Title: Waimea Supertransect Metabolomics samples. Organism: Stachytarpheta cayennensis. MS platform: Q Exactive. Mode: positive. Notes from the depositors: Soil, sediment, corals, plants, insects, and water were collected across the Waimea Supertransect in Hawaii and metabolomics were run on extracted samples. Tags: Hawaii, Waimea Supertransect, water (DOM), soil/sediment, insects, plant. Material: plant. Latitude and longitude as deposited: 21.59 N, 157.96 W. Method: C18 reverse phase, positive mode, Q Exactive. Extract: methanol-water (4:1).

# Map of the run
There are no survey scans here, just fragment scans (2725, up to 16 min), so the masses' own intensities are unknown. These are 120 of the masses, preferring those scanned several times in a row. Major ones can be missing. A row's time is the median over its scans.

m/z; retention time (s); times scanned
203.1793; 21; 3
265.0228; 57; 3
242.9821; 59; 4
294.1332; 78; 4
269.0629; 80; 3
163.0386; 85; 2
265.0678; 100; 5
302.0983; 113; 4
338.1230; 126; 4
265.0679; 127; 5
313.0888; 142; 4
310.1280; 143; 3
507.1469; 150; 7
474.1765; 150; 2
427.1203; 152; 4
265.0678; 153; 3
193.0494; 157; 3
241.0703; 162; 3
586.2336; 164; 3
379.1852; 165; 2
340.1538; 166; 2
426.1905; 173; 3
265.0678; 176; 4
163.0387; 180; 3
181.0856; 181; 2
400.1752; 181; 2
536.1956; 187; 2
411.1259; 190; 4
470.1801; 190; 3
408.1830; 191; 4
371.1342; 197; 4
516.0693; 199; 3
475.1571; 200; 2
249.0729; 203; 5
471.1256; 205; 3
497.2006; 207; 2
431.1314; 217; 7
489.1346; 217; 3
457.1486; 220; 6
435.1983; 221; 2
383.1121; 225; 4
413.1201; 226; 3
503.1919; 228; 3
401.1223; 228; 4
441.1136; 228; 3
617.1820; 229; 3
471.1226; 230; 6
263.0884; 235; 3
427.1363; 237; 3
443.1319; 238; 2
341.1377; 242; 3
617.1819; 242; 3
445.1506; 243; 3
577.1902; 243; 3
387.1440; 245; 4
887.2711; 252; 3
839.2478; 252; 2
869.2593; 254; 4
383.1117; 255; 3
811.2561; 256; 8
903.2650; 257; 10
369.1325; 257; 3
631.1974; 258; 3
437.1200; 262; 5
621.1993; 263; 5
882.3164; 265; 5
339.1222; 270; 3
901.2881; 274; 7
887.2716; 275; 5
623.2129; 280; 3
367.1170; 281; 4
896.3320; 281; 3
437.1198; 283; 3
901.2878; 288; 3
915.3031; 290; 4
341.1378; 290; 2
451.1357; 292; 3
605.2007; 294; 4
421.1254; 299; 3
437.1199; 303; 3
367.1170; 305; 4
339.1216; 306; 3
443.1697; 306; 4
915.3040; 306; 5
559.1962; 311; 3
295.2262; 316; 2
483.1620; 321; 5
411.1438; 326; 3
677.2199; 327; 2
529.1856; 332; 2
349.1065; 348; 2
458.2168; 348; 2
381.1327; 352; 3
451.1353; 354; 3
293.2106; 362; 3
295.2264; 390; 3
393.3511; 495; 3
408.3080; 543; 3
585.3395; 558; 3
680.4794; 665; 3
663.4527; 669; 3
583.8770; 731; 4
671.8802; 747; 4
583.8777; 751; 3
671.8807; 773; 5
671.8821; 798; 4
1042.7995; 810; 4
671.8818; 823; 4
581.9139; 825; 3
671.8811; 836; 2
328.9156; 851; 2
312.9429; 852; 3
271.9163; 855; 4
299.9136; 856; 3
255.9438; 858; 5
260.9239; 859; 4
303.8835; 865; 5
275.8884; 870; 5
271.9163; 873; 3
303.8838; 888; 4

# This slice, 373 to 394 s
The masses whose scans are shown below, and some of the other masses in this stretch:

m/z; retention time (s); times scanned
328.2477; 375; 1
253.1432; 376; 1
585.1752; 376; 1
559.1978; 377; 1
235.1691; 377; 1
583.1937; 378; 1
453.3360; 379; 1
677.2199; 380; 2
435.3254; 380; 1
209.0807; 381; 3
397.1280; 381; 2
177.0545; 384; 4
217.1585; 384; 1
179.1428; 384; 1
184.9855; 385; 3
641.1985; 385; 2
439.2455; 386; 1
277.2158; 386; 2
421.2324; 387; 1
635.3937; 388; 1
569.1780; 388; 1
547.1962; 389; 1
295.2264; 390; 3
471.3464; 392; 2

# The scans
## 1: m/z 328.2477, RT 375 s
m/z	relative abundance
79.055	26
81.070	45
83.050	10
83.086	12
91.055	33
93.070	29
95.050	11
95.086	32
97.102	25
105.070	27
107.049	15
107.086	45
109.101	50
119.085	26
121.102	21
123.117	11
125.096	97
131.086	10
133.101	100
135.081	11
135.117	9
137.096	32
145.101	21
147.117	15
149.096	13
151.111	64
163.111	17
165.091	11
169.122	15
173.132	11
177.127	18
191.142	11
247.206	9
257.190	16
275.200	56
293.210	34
Ion C18H34NO4+, likely [M+NH4]+ of C18H30O4; structure open.
Annotated peaks: 275.200 C18H27O2+ (loss of 2 H2O + NH3); 257.190 C18H25O+; 247.206 C17H27O+; 177.127 C12H17O+; 173.132 C13H17+; 169.122 C10H17O2+; 165.091 C10H13O2+; 163.111 C11H15O+; 151.111 C10H15O+; 149.096 C10H13O+; 147.117 C11H15+; 145.101 C11H13+; 137.096 C9H13O+; 135.117 C10H15+; 135.081 C9H11O+; 133.101 C10H13+; 131.086 C10H11+; 125.096 C8H13O+; 123.117 C9H15+; 121.102 C9H13+; 119.085 C9H11+; 109.101 C8H13+; 107.086 C8H11+; 107.049 C7H7O+; 105.070 C8H9+; 97.102 C7H13+; 95.086 C7H11+; 95.050 C6H7O+; 93.070 C7H9+; 91.055 C7H7+; 83.086 C6H11+; 83.050 C5H7O+; 81.070 C6H9+; 79.055 C6H7+

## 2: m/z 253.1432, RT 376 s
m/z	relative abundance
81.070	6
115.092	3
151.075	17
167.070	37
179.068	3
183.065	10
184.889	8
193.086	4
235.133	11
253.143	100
Ion C14H21O4+, likely [M+H]+ of C14H20O4; structure open.
Structure candidates for C14H20O4 [M+H]+, most likely first: 0.15 1-(2-hydroxy-4,6-dimethoxyphenyl)hexan-1-one, CCCCCC(=O)c1c(O)cc(OC)cc1OC (in silico); 0.15 Cc1c(O)c(C)c(O)c(C(=O)CCC(C)C)c1O; 0.04 1-(2,6-dihydroxy-4-methoxy-3-methylphenyl)hexan-1-one, CCCCCC(=O)c1c(O)cc(OC)c(C)c1O (in silico); 0.66 something else
Annotated peaks: 253.143 C14H21O4+ (precursor); 235.133 C14H19O3+ (loss of H2O); 193.086 C11H13O3+ (loss of C3H8O); 183.065 C9H11O4+ (loss of C5H10); 167.070 C9H11O3+ (loss of C5H10O); 151.075 C9H11O2+; 81.070 C6H9+

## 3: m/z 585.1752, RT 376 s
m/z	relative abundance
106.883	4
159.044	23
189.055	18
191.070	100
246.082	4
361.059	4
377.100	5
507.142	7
No annotation.

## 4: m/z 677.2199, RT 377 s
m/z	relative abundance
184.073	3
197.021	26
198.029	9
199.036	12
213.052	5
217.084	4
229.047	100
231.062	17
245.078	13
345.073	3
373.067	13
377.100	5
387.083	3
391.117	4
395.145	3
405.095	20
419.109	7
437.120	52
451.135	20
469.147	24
Ion C34H38NaO13+, likely [M+Na]+ of C34H38O13; structure open.
Annotated peaks: 469.147 C23H26NaO9+; 437.120 C22H22NaO8+; 405.095 C21H18NaO7+; 377.100 C20H18NaO6+; 245.078 C12H14NaO4+; 231.062 C11H12NaO4+; 229.047 C11H10NaO4+; 213.052 C11H10NaO3+; 199.036 C10H8NaO3+; 197.021 C10H6NaO3+

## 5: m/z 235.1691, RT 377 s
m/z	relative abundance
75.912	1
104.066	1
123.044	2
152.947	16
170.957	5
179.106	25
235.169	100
[M+H]+ of C15H22O2; best candidate, uncertain: 3,5-Ditert-butyl-4-hydroxybenzaldehyde, CC(C)(C)c1cc(C=O)cc(C(C)(C)C)c1O.
Structure candidates for C15H22O2 [M+H]+, most likely first: 0.63 3,5-Ditert-butyl-4-hydroxybenzaldehyde, CC(C)(C)c1cc(C=O)cc(C(C)(C)C)c1O; 0.16 3,5-Di-tert-butylsalicylaldehyde, CC(C)(C)c1cc(C=O)c(O)c(C(C)(C)C)c1; 0.21 something else
Annotated peaks: 235.169 C15H23O2+ (precursor); 179.106 C11H15O2+ (loss of C4H8); 123.044 C7H7O2+

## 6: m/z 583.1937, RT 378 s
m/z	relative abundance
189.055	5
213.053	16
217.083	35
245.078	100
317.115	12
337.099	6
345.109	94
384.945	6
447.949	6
Ranked ion formulas (unconfirmed): C32H32NaO9+, score 0.22.

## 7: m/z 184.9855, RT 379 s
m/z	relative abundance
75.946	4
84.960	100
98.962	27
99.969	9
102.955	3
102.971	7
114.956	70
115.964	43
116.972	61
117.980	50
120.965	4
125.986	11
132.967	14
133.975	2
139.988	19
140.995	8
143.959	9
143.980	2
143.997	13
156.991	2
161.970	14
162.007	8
Reads as inorganic or metal-containing ion.

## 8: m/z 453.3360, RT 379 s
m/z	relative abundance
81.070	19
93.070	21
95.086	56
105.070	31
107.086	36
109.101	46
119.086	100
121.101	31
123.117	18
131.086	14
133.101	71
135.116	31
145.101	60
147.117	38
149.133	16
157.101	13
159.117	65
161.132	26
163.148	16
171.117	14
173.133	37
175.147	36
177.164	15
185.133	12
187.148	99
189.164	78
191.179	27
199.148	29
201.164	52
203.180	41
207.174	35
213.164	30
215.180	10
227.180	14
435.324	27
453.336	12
Tentatively C=C(C)C1CCC2(C(=O)O)CCC3(C)C(CCC4C5(C)CCC(=O)C(C)(C)C5C(O)CC43C)C12 or a related isomer (C30H46O4, [M+H-H2O]+).
Structure candidates, most likely first: 0.21 C=C(C)C1CCC2(C(=O)O)CCC3(C)C(CCC4C5(C)CCC(=O)C(C)(C)C5C(O)CC43C)C12 as [M+H-H2O]+; 0.04 CC(C)C1C2CC3(CCC4(C)C(=CCC5C6(C)CCC(=O)C(C)(C)C6CCC54C)C13)C(=O)O2 as [M+H]+; 0.75 something else
Annotated peaks: 453.336 C30H45O3+ (precursor); 227.180 C17H23+; 215.180 C16H23+; 213.164 C16H21+; 207.174 C14H23O+; 203.180 C15H23+; 201.164 C15H21+; 199.148 C15H19+; 191.179 C14H23+; 189.164 C14H21+; 187.148 C14H19+; 185.133 C14H17+; 177.164 C13H21+; 175.147 C13H19+; 173.133 C13H17+; 171.117 C13H15+; 163.148 C12H19+; 161.132 C12H17+; 159.117 C12H15+; 157.101 C12H13+; 149.133 C11H17+; 147.117 C11H15+; 145.101 C11H13+; 135.116 C10H15+; 133.101 C10H13+; 131.086 C10H11+; 123.117 C9H15+; 121.101 C9H13+; 119.086 C9H11+; 109.101 C8H13+; 107.086 C8H11+; 105.070 C8H9+; 95.086 C7H11+; 93.070 C7H9+; 81.070 C6H9+

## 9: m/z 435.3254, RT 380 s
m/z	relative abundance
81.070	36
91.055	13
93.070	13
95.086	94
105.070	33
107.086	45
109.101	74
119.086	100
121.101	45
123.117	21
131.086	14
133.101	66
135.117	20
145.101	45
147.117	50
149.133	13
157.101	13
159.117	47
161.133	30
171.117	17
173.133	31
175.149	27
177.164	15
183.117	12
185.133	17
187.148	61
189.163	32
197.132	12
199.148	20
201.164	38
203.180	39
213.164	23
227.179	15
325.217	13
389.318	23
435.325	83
Comes out with scan 8, and the two masses fit one molecule, C30H46O4, as [M+H-H2O]+ there and [M+H-2H2O]+ here. That would make the ion C30H43O2+.
Annotated peaks: 435.325 C30H43O2+ (precursor); 325.217 C22H29O2+; 227.179 C17H23+; 213.164 C16H21+; 203.180 C15H23+; 201.164 C15H21+; 199.148 C15H19+; 197.132 C15H17+; 189.163 C14H21+; 187.148 C14H19+; 185.133 C14H17+; 183.117 C14H15+; 177.164 C13H21+; 175.149 C13H19+; 173.133 C13H17+; 171.117 C13H15+; 161.133 C12H17+; 159.117 C12H15+; 157.101 C12H13+; 149.133 C11H17+; 147.117 C11H15+; 145.101 C11H13+; 135.117 C10H15+; 133.101 C10H13+; 131.086 C10H11+; 123.117 C9H15+; 121.101 C9H13+; 119.086 C9H11+; 109.101 C8H13+; 107.086 C8H11+; 105.070 C8H9+; 95.086 C7H11+; 93.070 C7H9+; 91.055 C7H7+; 81.070 C6H9+

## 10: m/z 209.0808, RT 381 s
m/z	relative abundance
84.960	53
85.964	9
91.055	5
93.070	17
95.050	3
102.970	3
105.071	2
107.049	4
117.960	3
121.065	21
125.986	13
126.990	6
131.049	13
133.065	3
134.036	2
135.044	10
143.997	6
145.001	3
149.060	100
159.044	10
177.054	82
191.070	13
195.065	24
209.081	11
Composition C11H13O4+; not identified further.
Annotated peaks: 209.081 C11H13O4+ (precursor); 195.065 C10H11O4+ (loss of CH2); 191.070 C11H11O3+ (loss of H2O); 177.054 C10H9O3+ (loss of CH4O); 159.044 C10H7O2+; 149.060 C9H9O2+ (loss of C2H4O2); 135.044 C8H7O2+ (loss of C3H6O2); 131.049 C9H7O+ (loss of C2H6O3); 121.065 C8H9O+ (loss of C3H4O3); 93.070 C7H9+; 91.055 C7H7+

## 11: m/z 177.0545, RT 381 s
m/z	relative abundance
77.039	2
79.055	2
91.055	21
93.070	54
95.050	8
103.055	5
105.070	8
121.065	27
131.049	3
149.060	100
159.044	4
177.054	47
Composition C10H9O3+; not identified further.
Annotated peaks: 177.054 C10H9O3+ (precursor); 159.044 C10H7O2+ (loss of H2O); 149.060 C9H9O2+ (loss of CO); 121.065 C8H9O+ (loss of C2O2); 105.070 C8H9+ (loss of C2O3); 103.055 C8H7+ (loss of C2H2O3); 95.050 C6H7O+ (loss of C4H2O2); 93.070 C7H9+ (loss of C3O3); 91.055 C7H7+ (loss of C3H2O3)

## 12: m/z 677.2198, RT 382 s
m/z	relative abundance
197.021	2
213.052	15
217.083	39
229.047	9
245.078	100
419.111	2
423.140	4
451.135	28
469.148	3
Ion C34H38NaO13+, likely [M+Na]+ of C34H38O13; structure open. A better scan would help confirm this.
Annotated peaks: 245.078 C12H14NaO4+; 229.047 C11H10NaO4+; 217.083 C11H14NaO3+; 213.052 C11H10NaO3+

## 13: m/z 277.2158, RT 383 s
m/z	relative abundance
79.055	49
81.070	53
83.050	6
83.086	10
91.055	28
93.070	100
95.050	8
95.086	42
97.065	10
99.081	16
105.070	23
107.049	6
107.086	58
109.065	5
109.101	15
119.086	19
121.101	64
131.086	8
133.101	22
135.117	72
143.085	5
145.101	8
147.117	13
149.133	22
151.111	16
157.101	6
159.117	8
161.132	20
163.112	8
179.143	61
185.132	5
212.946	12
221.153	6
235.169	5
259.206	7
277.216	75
Composition C18H29O2+; not identified further.
Annotated peaks: 277.216 C18H29O2+ (precursor); 259.206 C18H27O+ (loss of H2O); 235.169 C15H23O2+ (loss of C3H6); 221.153 C14H21O2+ (loss of C4H8); 179.143 C12H19O+ (loss of C6H10O); 163.112 C11H15O+; 161.132 C12H17+; 159.117 C12H15+; 151.111 C10H15O+; 149.133 C11H17+; 147.117 C11H15+; 145.101 C11H13+; 143.085 C11H11+; 135.117 C10H15+; 133.101 C10H13+; 131.086 C10H11+; 121.101 C9H13+; 119.086 C9H11+; 109.101 C8H13+; 109.065 C7H9O+; 107.086 C8H11+; 107.049 C7H7O+; 105.070 C8H9+; 99.081 C6H11O+; 97.065 C6H9O+; 95.086 C7H11+; 95.050 C6H7O+; 93.070 C7H9+; 91.055 C7H7+; 83.086 C6H11+; 83.050 C5H7O+; 81.070 C6H9+; 79.055 C6H7+

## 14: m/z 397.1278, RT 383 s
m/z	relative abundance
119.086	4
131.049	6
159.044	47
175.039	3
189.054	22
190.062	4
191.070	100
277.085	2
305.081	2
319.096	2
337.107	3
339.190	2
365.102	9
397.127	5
Composition C22H21O7+; not identified further.
Annotated peaks: 397.127 C22H21O7+ (precursor); 365.102 C21H17O6+ (loss of CH4O); 191.070 C11H11O3+; 189.054 C11H9O3+; 159.044 C10H7O2+; 131.049 C9H7O+

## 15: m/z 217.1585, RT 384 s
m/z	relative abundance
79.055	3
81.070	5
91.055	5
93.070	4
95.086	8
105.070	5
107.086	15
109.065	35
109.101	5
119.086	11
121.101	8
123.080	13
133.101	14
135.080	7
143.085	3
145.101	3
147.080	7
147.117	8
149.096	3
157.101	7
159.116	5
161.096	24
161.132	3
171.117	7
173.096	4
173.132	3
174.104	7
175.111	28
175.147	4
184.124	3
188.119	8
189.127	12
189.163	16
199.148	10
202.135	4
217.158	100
Composition C15H21O+; not identified further.
Annotated peaks: 217.158 C15H21O+ (precursor); 202.135 C14H18O+•; 199.148 C15H19+ (loss of H2O); 189.163 C14H21+ (loss of CO); 189.127 C13H17O+ (loss of C2H4); 188.119 C13H16O+•; 175.111 C12H15O+ (loss of C3H6); 174.104 C12H14O+•; 173.132 C13H17+ (loss of C2H4O); 173.096 C12H13O+ (loss of C3H8); 171.117 C13H15+ (loss of C2H6O); 161.132 C12H17+ (loss of C3H4O); 161.096 C11H13O+ (loss of C4H8); 159.116 C12H15+ (loss of C3H6O); 157.101 C12H13+ (loss of C3H8O); 149.096 C10H13O+ (loss of C5H8); 147.117 C11H15+ (loss of C4H6O); 147.080 C10H11O+ (loss of C5H10); 145.101 C11H13+ (loss of C4H8O); 143.085 C11H11+ (loss of C4H10O); 135.080 C9H11O+ (loss of C6H10); 133.101 C10H13+ (loss of C5H8O); 123.080 C8H11O+ (loss of C7H10); 121.101 C9H13+ (loss of C6H8O); 119.086 C9H11+ (loss of C6H10O); 109.101 C8H13+; 109.065 C7H9O+; 107.086 C8H11+; 105.070 C8H9+; 95.086 C7H11+; 93.070 C7H9+; 91.055 C7H7+; 81.070 C6H9+; 79.055 C6H7+

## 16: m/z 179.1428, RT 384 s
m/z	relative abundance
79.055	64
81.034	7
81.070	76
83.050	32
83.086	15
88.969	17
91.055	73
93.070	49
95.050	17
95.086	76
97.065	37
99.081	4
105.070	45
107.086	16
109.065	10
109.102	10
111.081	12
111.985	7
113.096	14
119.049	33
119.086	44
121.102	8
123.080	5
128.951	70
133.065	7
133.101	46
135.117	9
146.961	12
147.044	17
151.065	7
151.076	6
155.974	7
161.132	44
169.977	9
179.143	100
Composition C12H19O+; not identified further.
Annotated peaks: 179.143 C12H19O+ (precursor); 161.132 C12H17+ (loss of H2O); 135.117 C10H15+ (loss of C2H4O); 133.101 C10H13+ (loss of C2H6O); 123.080 C8H11O+ (loss of C4H8); 121.102 C9H13+ (loss of C3H6O); 119.086 C9H11+ (loss of C3H8O); 113.096 C7H13O+ (loss of C5H6); 111.081 C7H11O+ (loss of C5H8); 109.102 C8H13+ (loss of C4H6O); 109.065 C7H9O+ (loss of C5H10); 107.086 C8H11+ (loss of C4H8O); 105.070 C8H9+ (loss of C4H10O); 99.081 C6H11O+ (loss of C6H8); 97.065 C6H9O+ (loss of C6H10); 95.086 C7H11+ (loss of C5H8O); 95.050 C6H7O+ (loss of C6H12); 93.070 C7H9+ (loss of C5H10O); 91.055 C7H7+ (loss of C5H12O); 83.086 C6H11+ (loss of C6H8O); 83.050 C5H7O+ (loss of C7H12); 81.070 C6H9+ (loss of C6H10O); 81.034 C5H5O+ (loss of C7H14); 79.055 C6H7+

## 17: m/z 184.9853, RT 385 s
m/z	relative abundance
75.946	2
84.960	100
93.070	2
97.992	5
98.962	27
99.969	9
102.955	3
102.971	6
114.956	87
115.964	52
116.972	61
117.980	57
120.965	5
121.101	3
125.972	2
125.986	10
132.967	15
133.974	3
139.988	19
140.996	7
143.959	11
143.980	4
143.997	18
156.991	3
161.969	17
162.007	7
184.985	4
Reads as inorganic or metal-containing ion.

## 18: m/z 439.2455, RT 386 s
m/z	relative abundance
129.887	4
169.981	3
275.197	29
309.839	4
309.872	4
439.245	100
Ion formula probably C25H36NaO5+.

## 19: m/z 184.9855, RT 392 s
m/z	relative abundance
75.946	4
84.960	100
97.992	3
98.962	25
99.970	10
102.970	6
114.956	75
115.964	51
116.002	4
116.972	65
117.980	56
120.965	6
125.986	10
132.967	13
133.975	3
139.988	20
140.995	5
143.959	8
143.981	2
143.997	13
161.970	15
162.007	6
Reads as inorganic or metal-containing ion.

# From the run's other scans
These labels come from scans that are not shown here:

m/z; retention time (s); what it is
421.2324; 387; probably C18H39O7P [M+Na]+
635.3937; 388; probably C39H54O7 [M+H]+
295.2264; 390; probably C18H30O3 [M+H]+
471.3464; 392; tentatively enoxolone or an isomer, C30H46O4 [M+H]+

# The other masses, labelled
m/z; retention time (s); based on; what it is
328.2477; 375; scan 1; probably C18H30O4 [M+NH4]+
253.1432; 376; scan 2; probably C14H20O4 [M+H]+
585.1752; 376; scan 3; unknown
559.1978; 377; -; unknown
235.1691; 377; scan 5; tentatively 3,5-Ditert-butyl-4-hydroxybenzaldehyde, C15H22O2 [M+H]+, usually a lab contaminant
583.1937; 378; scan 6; unknown
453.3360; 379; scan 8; tentatively C=C(C)C1CCC2(C(=O)O)CCC3(C)C(CCC4C5(C)CCC(=O)C(C)(C)C5C(O)CC43C)C12 or an isomer, C30H46O4 [M+H-H2O]+
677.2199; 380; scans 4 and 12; probably C34H38O13 [M+Na]+
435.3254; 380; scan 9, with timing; probably [M+H-2H2O]+ of the molecule that gives 453.3360 (C30H46O4)
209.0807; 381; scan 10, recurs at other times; C11H13O4+ (perhaps background, or a peak's tail)
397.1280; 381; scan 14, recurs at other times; C22H21O7+ (perhaps background, or a peak's tail)
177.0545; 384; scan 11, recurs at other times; C10H9O3+ (perhaps background, or a peak's tail)
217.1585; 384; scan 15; C15H21O+
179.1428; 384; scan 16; C12H19O+
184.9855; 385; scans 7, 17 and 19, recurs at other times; probably an inorganic or metal-containing ion (perhaps background, or a peak's tail)
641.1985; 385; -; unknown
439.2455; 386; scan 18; tentatively C25H36NaO5+
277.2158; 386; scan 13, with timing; probably [M+H-H2O]+ of the molecule that gives 295.2264 (C18H30O3)
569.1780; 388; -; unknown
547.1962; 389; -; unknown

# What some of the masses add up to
- At 379 s, 2 masses probably come from one molecule, tentatively C=C(C)C1CCC2(C(=O)O)CCC3(C)C(CCC4C5(C)CCC(=O)C(C)(C)C5C(O)CC43C)C12 or an isomer (C30H46O4): 453.3360 [M+H-H2O]+ and 435.3254 [M+H-2H2O]+.
- At 390 s, 2 masses probably come from one molecule, C18H30O3: 295.2264 [M+H]+ and 277.2158 [M+H-H2O]+.